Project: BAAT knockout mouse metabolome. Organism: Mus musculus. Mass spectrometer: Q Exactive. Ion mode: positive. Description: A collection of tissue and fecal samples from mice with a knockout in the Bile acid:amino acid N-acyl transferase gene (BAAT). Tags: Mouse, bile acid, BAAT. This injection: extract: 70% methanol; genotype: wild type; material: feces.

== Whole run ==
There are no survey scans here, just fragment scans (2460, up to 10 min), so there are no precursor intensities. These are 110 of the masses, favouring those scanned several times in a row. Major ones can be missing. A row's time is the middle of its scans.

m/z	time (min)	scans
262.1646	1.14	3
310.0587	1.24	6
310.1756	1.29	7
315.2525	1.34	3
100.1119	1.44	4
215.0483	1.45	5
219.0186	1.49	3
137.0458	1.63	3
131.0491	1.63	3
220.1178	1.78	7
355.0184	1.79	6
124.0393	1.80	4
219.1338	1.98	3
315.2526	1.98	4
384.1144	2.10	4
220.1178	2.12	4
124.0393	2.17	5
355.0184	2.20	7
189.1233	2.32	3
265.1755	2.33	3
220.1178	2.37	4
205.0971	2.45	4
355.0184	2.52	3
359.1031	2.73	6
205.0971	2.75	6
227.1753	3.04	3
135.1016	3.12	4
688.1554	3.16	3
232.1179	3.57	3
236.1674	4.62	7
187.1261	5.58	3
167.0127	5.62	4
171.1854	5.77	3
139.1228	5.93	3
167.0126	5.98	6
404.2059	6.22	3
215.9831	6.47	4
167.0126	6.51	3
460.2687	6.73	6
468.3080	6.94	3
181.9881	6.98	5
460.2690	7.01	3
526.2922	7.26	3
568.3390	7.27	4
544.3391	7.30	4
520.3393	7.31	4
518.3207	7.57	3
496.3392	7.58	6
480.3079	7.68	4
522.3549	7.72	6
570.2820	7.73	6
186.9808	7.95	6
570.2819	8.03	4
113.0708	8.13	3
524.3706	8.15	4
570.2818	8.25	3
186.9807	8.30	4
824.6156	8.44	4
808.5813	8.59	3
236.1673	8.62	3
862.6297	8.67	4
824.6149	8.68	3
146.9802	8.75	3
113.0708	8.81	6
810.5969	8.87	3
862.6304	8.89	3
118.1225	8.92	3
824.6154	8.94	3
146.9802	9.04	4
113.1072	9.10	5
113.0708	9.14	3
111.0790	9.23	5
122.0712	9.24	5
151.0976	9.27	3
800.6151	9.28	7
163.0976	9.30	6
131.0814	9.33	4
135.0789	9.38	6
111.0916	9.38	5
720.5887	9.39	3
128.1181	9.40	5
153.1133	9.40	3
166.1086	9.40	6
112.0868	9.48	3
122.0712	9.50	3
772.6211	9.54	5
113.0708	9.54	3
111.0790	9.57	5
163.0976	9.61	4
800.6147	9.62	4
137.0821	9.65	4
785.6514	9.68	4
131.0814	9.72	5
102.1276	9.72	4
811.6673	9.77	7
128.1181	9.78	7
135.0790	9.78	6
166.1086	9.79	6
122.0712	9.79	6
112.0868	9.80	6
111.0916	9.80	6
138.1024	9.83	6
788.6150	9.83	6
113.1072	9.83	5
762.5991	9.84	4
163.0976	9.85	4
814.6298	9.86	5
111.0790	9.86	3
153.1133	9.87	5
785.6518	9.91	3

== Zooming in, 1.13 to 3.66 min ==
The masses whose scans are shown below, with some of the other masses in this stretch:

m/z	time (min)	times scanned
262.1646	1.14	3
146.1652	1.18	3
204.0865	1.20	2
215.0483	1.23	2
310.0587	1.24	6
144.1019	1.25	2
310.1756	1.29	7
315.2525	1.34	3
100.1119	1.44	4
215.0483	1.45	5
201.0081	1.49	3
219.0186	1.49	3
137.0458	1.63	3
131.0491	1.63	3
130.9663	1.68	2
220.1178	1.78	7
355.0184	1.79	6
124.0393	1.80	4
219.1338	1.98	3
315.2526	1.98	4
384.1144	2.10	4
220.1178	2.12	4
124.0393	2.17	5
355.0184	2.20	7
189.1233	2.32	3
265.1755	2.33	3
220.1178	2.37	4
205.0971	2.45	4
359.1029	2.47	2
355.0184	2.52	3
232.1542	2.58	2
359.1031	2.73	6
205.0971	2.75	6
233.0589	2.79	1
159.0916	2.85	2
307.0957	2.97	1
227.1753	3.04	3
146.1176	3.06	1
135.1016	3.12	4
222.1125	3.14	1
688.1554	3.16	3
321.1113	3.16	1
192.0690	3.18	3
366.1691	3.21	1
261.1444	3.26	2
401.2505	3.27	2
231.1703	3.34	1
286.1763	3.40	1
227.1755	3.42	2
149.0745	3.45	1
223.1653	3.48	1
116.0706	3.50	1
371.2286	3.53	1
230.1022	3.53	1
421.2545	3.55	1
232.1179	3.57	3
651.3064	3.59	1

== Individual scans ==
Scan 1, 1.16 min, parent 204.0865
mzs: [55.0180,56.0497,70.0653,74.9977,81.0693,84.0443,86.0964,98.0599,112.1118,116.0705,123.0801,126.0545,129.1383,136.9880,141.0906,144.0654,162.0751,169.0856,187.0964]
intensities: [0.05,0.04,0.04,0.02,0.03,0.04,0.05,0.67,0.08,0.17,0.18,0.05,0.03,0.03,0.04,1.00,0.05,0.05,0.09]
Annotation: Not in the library, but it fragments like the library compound (CC(=O)OC(C)C(NC(C)C(=O)O)C(=O)O) offset by -30.0106 = -CH2O. So [M+H]+ of C8H13NO5. The link is tentative.
Peak formulas, by exact mass:
  162.0751: C6H12NO4+ loss of C2H2O
  144.0654: C6H10NO3+ loss of C2H4O2
  126.0545: C6H8NO2+ loss of C2H6O3
  116.0705: C5H10NO2+ loss of C3H4O3
  98.0599: C5H8NO+
  84.0443: C4H6NO+
  70.0653: C4H8N+
  56.0497: C3H6N+

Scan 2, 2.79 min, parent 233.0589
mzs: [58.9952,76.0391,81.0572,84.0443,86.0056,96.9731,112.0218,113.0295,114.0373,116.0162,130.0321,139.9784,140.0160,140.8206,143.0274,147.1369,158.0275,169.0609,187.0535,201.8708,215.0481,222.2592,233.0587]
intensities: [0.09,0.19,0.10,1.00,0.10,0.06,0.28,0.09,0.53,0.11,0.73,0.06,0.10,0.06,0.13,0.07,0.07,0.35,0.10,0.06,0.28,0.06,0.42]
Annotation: Ion formula C8H13N2O4S+; adduct and structure open. Estimated probability 0.93. Likely class: Carboxylic acids and derivatives.
Peak formulas, by exact mass:
  233.0587: C8H13N2O4S+ (precursor)
  215.0481: C8H11N2O3S+ loss of H2O
  187.0535: C7H11N2O2S+ loss of CH2O2
  169.0609: C7H9N2O3+ loss of CH4OS
  158.0275: C6H8NO2S+ loss of C2H5NO2
  143.0274: C5H7N2OS+ loss of C3H6O3
  140.0160: C6H6NOS+ loss of C2H7NO3
  130.0321: C5H8NOS+
  116.0162: C4H6NOS+
  114.0373: C5H8NS+
  112.0218: C5H6NS+
  86.0056: C3H4NS+
  84.0443: C4H6NO+
  76.0391: C2H6NO2+
  58.9952: C2H3S+

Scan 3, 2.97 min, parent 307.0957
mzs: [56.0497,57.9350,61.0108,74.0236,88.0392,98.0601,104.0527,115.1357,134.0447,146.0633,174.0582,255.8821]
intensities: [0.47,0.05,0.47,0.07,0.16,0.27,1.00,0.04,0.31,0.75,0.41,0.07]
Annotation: Likely formula C11H18N2O6S ([M+H]+, ion C11H19N2O6S+). Estimated probability 1.00. Likely class: Carboxylic acids and derivatives.
Possible structures for C11H18N2O6S [M+H]+ (probability):
  CSCCC(NC(C)=O)C(=O)NC(CC(=O)O)C(=O)O (in silico): 0.23
  not listed: 0.77
Peak formulas, by exact mass:
  174.0582: C7H12NO2S+
  146.0633: C6H12NOS+
  134.0447: C4H8NO4+
  104.0527: C4H10NS+
  98.0601: C5H8NO+
  88.0392: C3H6NO2+
  74.0236: C2H4NO2+
  61.0108: C2H5S+
  56.0497: C3H6N+

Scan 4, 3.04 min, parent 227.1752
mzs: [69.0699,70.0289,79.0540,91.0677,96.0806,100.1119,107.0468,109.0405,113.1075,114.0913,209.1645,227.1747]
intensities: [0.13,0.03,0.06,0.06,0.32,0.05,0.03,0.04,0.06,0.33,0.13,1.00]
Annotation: Ion formula C12H23N2O2+; adduct and structure open. Estimated probability 0.99.
Peak formulas, by exact mass:
  227.1747: C12H23N2O2+ (precursor)
  209.1645: C12H21N2O+ loss of H2O
  114.0913: C6H12NO+
  113.1075: C6H13N2+
  100.1119: C6H14N+
  96.0806: C6H10N+
  79.0540: C6H7+
  70.0289: C3H4NO+
  69.0699: C5H9+

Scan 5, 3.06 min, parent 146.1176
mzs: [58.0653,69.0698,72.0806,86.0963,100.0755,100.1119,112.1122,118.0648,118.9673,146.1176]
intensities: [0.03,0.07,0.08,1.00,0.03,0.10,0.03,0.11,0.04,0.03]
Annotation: Ion formula C7H16NO2+; adduct and structure open. Estimated probability 1.00. Likely class: Carboxylic acids and derivatives.
Peak formulas, by exact mass:
  146.1176: C7H16NO2+ (precursor)
  100.1119: C6H14N+ loss of CH2O2
  86.0963: C5H12N+ loss of C2H4O2
  72.0806: C4H10N+ loss of C3H6O2
  69.0698: C5H9+ loss of C2H7NO2

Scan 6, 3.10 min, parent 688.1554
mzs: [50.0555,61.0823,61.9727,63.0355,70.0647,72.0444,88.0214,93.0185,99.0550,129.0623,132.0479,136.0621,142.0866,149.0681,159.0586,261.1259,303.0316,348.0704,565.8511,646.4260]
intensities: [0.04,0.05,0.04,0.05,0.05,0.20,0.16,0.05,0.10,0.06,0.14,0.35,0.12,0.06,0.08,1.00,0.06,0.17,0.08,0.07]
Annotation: C21H35N7O13P2S, seen as [M+H]+; assigned to 3'-Dephosphocoenzyme A, CC(C)(COP(=O)(O)OP(=O)(O)OCC1OC(n2cnc3c(N)ncnc32)C(O)C1O)C(O)C(=O)NCCC(=O)NCCS. Estimated probability 0.95. Likely class: Purine nucleotides.
Possible structures for C21H35N7O13P2S [M+H]+ (probability):
  3'-Dephosphocoenzyme A, CC(C)(COP(=O)(O)OP(=O)(O)OCC1OC(n2cnc3c(N)ncnc32)C(O)C1O)C(O)C(=O)NCCC(=O)NCCS: 0.95
  not listed: 0.05
Peak formulas, by exact mass:
  159.0586: C6H11N2OS+
  142.0866: C7H12NO2+
  136.0621: C5H6N5+ protonated adenine
  132.0479: C5H10NOS+ from *CCC(=O)NCCS
  99.0550: C4H7N2O+
  88.0214: C3H6NS+
  72.0444: C3H6NO+
  70.0647: C4H8N+

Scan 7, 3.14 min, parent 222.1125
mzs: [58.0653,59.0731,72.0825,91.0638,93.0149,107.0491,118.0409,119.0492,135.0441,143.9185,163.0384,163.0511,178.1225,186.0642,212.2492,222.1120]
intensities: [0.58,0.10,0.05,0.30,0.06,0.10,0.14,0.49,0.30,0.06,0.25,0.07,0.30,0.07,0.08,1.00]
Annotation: Ion formula C12H16NO3+; adduct and structure open. Estimated probability 1.00.
Peak formulas, by exact mass:
  222.1120: C12H16NO3+ (precursor)
  178.1225: C11H16NO+ loss of CO2
  163.0384: C9H7O3+ loss of C3H9N
  135.0441: C8H7O2+ loss of C4H9NO
  119.0492: C8H7O+
  118.0409: C8H6O+•
  107.0491: C7H7O+
  58.0653: C3H8N+

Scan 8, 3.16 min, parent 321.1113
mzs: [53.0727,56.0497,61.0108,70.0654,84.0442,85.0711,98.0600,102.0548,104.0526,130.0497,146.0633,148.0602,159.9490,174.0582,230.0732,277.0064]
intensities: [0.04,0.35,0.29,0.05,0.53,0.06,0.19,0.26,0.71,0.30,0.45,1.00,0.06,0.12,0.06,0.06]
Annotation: Likely formula C12H20N2O6S ([M+H]+, ion C12H21N2O6S+). Estimated probability 1.00. Likely class: Carboxylic acids and derivatives.
Possible structures for C12H20N2O6S [M+H]+ (probability):
  CSCCC(NC(C)=O)C(=O)NC(CCC(=O)O)C(=O)O (in silico): 0.23
  not listed: 0.77
Peak formulas, by exact mass:
  174.0582: C7H12NO2S+
  148.0602: C5H10NO4+
  146.0633: C6H12NOS+
  130.0497: C5H8NO3+
  104.0526: C4H10NS+
  102.0548: C4H8NO2+
  98.0600: C5H8NO+
  84.0442: C4H6NO+
  70.0654: C4H8N+
  61.0108: C2H5S+
  56.0497: C3H6N+

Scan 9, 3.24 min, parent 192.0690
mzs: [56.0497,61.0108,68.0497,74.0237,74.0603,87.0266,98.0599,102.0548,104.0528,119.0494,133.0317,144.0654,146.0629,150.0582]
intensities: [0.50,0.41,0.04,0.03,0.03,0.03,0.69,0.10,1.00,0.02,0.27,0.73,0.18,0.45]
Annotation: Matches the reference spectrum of N-acetyl-dl-methionine. Formula C7H13NO3S, ion [M+H]+, structure CSCCC(N=C(C)O)C(=O)O. Could also be CCCC(=O)NC(CS)C(=O)O. (Organic acids and derivatives / Carboxylic acids and derivatives).
Peak formulas, by exact mass:
  150.0582: C5H12NO2S+ loss of C2H2O
  146.0629: C6H12NOS+ loss of CH2O2
  144.0654: C6H10NO3+ loss of CH4S
  133.0317: C5H9O2S+ loss of C2H5NO
  104.0528: C4H10NS+ loss of C3H4O3
  102.0548: C4H8NO2+ loss of C3H6OS
  98.0599: C5H8NO+ loss of C2H6O2S
  87.0266: C4H7S+
  74.0603: C3H8NO+
  74.0237: C2H4NO2+
  68.0497: C4H6N+
  61.0108: C2H5S+
  56.0497: C3H6N+

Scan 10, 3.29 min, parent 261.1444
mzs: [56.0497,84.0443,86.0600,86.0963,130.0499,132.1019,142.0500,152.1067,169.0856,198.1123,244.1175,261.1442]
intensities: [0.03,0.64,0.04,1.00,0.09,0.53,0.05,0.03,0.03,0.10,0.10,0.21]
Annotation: Putatively gamma-Glutamylleucine (C11H20N2O5, [M+H]+): CC(C)CC(N=C(O)CCC(N)C(=O)O)C(=O)O Isomers are not excluded. Compound class: Organic acids and derivatives > Carboxylic acids and derivatives.
Peak formulas, by exact mass:
  261.1442: C11H21N2O5+ (precursor)
  244.1175: C11H18NO5+ loss of NH3
  198.1123: C10H16NO3+ loss of CH5NO2
  169.0856: C9H13O3+ loss of C2H8N2O2
  152.1067: C9H14NO+
  142.0500: C6H8NO3+
  132.1019: C6H14NO2+
  130.0499: C5H8NO3+
  86.0963: C5H12N+
  86.0600: C4H8NO+
  84.0443: C4H6NO+
  56.0497: C3H6N+

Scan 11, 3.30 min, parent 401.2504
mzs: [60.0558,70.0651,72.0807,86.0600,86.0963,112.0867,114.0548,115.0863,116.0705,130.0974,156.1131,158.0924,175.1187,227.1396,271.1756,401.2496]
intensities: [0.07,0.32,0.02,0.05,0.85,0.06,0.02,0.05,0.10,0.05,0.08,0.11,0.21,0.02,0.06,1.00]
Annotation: Level 3: related to the [M+H]+ ion of Pyroglutamylisoleucylarginine, CCC(C)C(NC(=O)C1CCC(=O)N1)C(=O)NC(CCCN=C(N)N)C(=O)O, with +H2 (+2.0157 Da). Formula C17H32N6O5, [M+H]+. The formula is firmer than the structure.
Peak formulas, by exact mass:
  401.2496: C17H33N6O5+ (precursor)
  271.1756: C12H23N4O3+
  227.1396: C11H19N2O3+
  175.1187: C6H15N4O2+
  158.0924: C6H12N3O2+
  156.1131: C7H14N3O+
  130.0974: C5H12N3O+
  116.0705: C5H10NO2+
  115.0863: C5H11N2O+
  112.0867: C5H10N3+
  86.0963: C5H12N+
  86.0600: C4H8NO+
  72.0807: C4H10N+
  70.0651: C4H8N+

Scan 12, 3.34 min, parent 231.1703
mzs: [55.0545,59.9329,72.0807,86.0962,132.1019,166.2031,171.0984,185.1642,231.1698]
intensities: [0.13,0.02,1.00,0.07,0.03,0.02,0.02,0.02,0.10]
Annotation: Likely formula C11H22N2O3 ([M+H]+, ion C11H23N2O3+). Estimated probability 1.00. Likely class: Carboxylic acids and derivatives.
Possible structures for C11H22N2O3 [M+H]+ (probability):
  Valylleucine, CC(C)CC(NC(=O)C(N)C(C)C)C(=O)O: 0.08
  ValylIsoleucine, CCC(C)C(NC(=O)C(N)C(C)C)C(=O)O: 0.05
  not listed: 0.87
Peak formulas, by exact mass:
  231.1698: C11H23N2O3+ (precursor)
  86.0962: C5H12N+
  72.0807: C4H10N+
  55.0545: C4H7+

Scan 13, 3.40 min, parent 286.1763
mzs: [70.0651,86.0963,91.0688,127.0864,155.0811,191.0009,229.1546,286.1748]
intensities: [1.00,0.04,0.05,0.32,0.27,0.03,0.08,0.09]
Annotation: Likely formula C13H23N3O4 ([M+H]+, ion C13H24N3O4+). Estimated probability 0.98.
Possible structures for C13H23N3O4 [M+H]+ (probability):
  Gly-Pro-Ile, CCC(C)C(NC(=O)C1CCCN1C(=O)CN)C(=O)O: 0.16
  Gly-Pro-Leu, CC(C)CC(NC(=O)C1CCCN1C(=O)CN)C(=O)O: 0.10
  not listed: 0.74
Peak formulas, by exact mass:
  286.1748: C13H24N3O4+ (precursor)
  229.1546: C11H21N2O3+ loss of C2H3NO
  155.0811: C7H11N2O2+
  127.0864: C6H11N2O+
  86.0963: C5H12N+
  70.0651: C4H8N+

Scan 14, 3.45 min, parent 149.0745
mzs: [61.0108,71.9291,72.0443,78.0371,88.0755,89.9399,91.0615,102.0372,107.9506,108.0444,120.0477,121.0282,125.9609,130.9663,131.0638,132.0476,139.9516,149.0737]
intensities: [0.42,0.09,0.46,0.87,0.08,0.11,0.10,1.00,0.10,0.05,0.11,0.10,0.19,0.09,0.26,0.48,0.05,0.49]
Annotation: Ion formula C5H13N2OS+; adduct and structure open. Estimated probability 1.00. Likely class: Carboxylic acids and derivatives.
Peak formulas, by exact mass:
  149.0737: C5H13N2OS+ (precursor)
  132.0476: C5H10NOS+ loss of NH3
  131.0638: C5H11N2S+ loss of H2O
  120.0477: C4H10NOS+ loss of CH3N
  102.0372: C4H8NS+ loss of CH5NO
  88.0755: C4H10NO+ loss of CH3NS
  78.0371: C2H8NS+ loss of C3H5NO
  72.0443: C3H6NO+ loss of C2H7NS
  61.0108: C2H5S+ loss of C3H8N2O

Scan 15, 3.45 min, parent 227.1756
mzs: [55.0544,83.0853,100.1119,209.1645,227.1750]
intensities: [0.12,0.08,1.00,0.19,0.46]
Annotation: Ion formula C12H23N2O2+; adduct and structure open. Estimated probability 1.00.
Peak formulas, by exact mass:
  227.1750: C12H23N2O2+ (precursor)
  209.1645: C12H21N2O+ loss of H2O
  100.1119: C6H14N+
  83.0853: C6H11+
  55.0544: C4H7+

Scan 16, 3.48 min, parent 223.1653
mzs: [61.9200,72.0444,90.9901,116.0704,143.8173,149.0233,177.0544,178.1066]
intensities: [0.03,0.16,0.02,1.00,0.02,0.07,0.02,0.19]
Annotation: Likely formula C9H19NO4 ([M+NH4]+, ion C9H23N2O4+). Estimated probability 0.97. Likely class: Carboxylic acids and derivatives.
Possible structures for C9H19NO4 [M+NH4]+ (probability):
  CCOCCOCCOC(=O)N(C)C (in silico): 0.14
  not listed: 0.86
Peak formulas, by exact mass:
  178.1066: C7H16NO4+ loss of C2H7N
  116.0704: C5H10NO2+
  72.0444: C3H6NO+

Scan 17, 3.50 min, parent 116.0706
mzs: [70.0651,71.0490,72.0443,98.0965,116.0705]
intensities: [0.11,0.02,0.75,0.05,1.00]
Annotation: Ion formula C5H10NO2+; adduct and structure open. May be an in-source fragment. Estimated probability 1.00.
Peak formulas, by exact mass:
  116.0705: C5H10NO2+ (precursor)
  72.0443: C3H6NO+ loss of C2H4O
  70.0651: C4H8N+ loss of CH2O2

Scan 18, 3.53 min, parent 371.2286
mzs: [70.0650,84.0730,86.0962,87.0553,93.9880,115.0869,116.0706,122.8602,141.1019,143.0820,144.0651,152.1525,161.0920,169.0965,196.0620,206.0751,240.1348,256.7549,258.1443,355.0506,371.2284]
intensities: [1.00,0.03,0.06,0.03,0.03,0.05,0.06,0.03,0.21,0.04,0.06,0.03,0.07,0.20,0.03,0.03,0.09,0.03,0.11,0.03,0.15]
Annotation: Likely formula C17H30N4O5 ([M+H]+, ion C17H31N4O5+). Estimated probability 0.98.
Peak formulas, by exact mass:
  371.2284: C17H31N4O5+ (precursor)
  258.1443: C11H20N3O4+
  240.1348: C11H18N3O3+
  169.0965: C8H13N2O2+
  161.0920: C6H13N2O3+
  144.0651: C6H10NO3+
  141.1019: C7H13N2O+
  116.0706: C5H10NO2+
  115.0869: C5H11N2O+
  86.0962: C5H12N+
  70.0650: C4H8N+

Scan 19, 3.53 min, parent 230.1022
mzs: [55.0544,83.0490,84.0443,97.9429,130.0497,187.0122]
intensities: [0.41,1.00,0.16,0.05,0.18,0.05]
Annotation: Likely formula C10H15NO5 ([M+H]+, ion C10H16NO5+). Estimated probability 0.99. Likely class: Carboxylic acids and derivatives.
Possible structures for C10H15NO5 [M+H]+ (probability):
  2-(2-methylbut-2-enoylamino)pentanedioic acid, CC=C(C)C(=O)NC(CCC(=O)O)C(=O)O: 0.42
  not listed: 0.58
Peak formulas, by exact mass:
  130.0497: C5H8NO3+
  84.0443: C4H6NO+
  83.0490: C5H7O+
  55.0544: C4H7+

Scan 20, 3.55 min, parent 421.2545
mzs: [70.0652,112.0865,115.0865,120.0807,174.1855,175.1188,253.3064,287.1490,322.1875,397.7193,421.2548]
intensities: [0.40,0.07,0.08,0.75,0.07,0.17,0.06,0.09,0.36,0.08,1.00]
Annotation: Likely formula C20H32N6O4 ([M+H]+, ion C20H33N6O4+). Estimated probability 0.97. Likely class: Polypeptides.
Possible structures for C20H32N6O4 [M+H]+ (probability):
  Phe-Arg-Val, CC(C)C(NC(=O)C(CCCN=C(N)N)NC(=O)C(N)Cc1ccccc1)C(=O)O: 0.48
  not listed: 0.52
Peak formulas, by exact mass:
  421.2548: C20H33N6O4+ (precursor)
  322.1875: C15H24N5O3+ loss of C5H9NO
  287.1490: C15H19N4O2+
  175.1188: C6H15N4O2+
  174.1855: C10H24NO+
  120.0807: C8H10N+
  115.0865: C5H11N2O+
  112.0865: C5H10N3+
  70.0652: C4H8N+

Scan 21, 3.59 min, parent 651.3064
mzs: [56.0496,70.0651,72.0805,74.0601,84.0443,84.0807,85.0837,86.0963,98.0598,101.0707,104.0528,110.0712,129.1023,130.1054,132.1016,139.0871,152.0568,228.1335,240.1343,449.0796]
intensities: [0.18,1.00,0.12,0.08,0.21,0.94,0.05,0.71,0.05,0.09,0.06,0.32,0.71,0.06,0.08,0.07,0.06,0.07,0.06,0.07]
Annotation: By mass alone: 132.1016 C6H14NO2+, 129.1023 C6H13N2O+, 110.0712 C5H8N3+, 101.0707 C4H9N2O+, 98.0598 C5H8NO+, 86.0963 C5H12N+, 84.0807 C5H10N+, 84.0443 C4H6NO+, 74.0601 C3H8NO+, 72.0805 C4H10N+, 70.0651 C4H8N+, 56.0496 C3H6N+. Possible markers: 110.0712 (histidine immonium), 86.0963 (leucine or isoleucine immonium), 84.0807 (lysine or pipecolate immonium).

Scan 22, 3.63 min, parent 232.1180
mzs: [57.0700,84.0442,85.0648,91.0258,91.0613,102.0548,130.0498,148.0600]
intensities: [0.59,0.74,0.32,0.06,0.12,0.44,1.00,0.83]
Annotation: Likely formula C10H17NO5 ([M+H]+, ion C10H18NO5+). Estimated probability 1.00. Likely class: Carboxylic acids and derivatives.
Possible structures for C10H17NO5 [M+H]+ (probability):
  CC(C)CC(=O)NC(CCC(=O)O)C(=O)O: 0.32
  Glu-C5:0, CCCCC(=O)NC(CCC(=O)O)C(=O)O (in silico): 0.03
  not listed: 0.65
Peak formulas, by exact mass:
  148.0600: C5H10NO4+ loss of C5H8O
  130.0498: C5H8NO3+
  102.0548: C4H8NO2+
  85.0648: C5H9O+
  84.0442: C4H6NO+
  57.0700: C4H9+

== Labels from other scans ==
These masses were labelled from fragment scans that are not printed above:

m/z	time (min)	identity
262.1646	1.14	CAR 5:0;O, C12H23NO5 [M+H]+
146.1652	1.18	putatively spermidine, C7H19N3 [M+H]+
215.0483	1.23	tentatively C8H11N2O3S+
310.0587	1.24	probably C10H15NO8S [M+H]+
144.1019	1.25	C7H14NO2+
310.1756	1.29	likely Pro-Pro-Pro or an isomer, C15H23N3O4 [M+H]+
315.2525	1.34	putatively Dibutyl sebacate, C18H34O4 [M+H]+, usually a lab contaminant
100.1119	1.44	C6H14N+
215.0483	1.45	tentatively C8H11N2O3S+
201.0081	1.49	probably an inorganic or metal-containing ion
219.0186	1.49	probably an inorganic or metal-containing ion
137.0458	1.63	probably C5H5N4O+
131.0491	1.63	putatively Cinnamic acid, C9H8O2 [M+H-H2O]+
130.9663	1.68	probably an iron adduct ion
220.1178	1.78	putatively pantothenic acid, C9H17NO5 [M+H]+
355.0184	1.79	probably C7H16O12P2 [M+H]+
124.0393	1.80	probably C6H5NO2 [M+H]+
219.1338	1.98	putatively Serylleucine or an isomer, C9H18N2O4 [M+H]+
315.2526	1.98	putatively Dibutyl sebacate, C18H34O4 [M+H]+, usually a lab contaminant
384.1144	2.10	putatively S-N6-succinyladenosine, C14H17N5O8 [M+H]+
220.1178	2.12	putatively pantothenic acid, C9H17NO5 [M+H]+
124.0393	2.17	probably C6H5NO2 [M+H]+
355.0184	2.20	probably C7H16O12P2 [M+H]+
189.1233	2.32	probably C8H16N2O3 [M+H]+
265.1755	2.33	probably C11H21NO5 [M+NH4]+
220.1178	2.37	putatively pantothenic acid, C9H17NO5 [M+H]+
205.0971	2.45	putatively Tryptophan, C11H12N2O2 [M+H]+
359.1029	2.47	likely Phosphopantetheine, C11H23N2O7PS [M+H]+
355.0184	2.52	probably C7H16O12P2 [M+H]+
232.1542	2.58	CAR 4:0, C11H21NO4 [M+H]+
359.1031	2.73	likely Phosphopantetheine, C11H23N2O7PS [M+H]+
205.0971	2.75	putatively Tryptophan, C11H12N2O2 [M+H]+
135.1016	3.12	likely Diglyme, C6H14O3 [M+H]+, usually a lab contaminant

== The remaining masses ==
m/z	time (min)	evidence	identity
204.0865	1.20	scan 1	probably C8H13NO5 [M+H]+
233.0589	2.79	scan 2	C8H13N2O4S+
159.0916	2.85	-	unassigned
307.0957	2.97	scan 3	probably C11H18N2O6S [M+H]+
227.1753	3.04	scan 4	C12H23N2O2+
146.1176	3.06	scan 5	C7H16NO2+
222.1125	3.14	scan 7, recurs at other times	C12H16NO3+ (perhaps background, or a peak's tail)
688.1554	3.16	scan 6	3'-Dephosphocoenzyme A, C21H35N7O13P2S [M+H]+
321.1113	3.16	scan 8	probably C12H20N2O6S [M+H]+
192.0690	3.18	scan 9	putatively N-acetyl-dl-methionine or an isomer, C7H13NO3S [M+H]+
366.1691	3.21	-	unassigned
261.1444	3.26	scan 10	putatively gamma-Glutamylleucine or an isomer, C11H20N2O5 [M+H]+
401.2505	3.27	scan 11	probably C17H32N6O5 [M+H]+
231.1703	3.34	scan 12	probably C11H22N2O3 [M+H]+
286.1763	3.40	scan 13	probably C13H23N3O4 [M+H]+
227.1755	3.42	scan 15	C12H23N2O2+
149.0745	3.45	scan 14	C5H13N2OS+
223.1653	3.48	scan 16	probably C9H19NO4 [M+NH4]+
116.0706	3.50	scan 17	C5H10NO2+
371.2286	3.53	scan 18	probably C17H30N4O5 [M+H]+
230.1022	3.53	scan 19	probably C10H15NO5 [M+H]+
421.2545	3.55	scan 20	probably C20H32N6O4 [M+H]+
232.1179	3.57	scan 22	probably C10H17NO5 [M+H]+
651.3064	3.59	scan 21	unassigned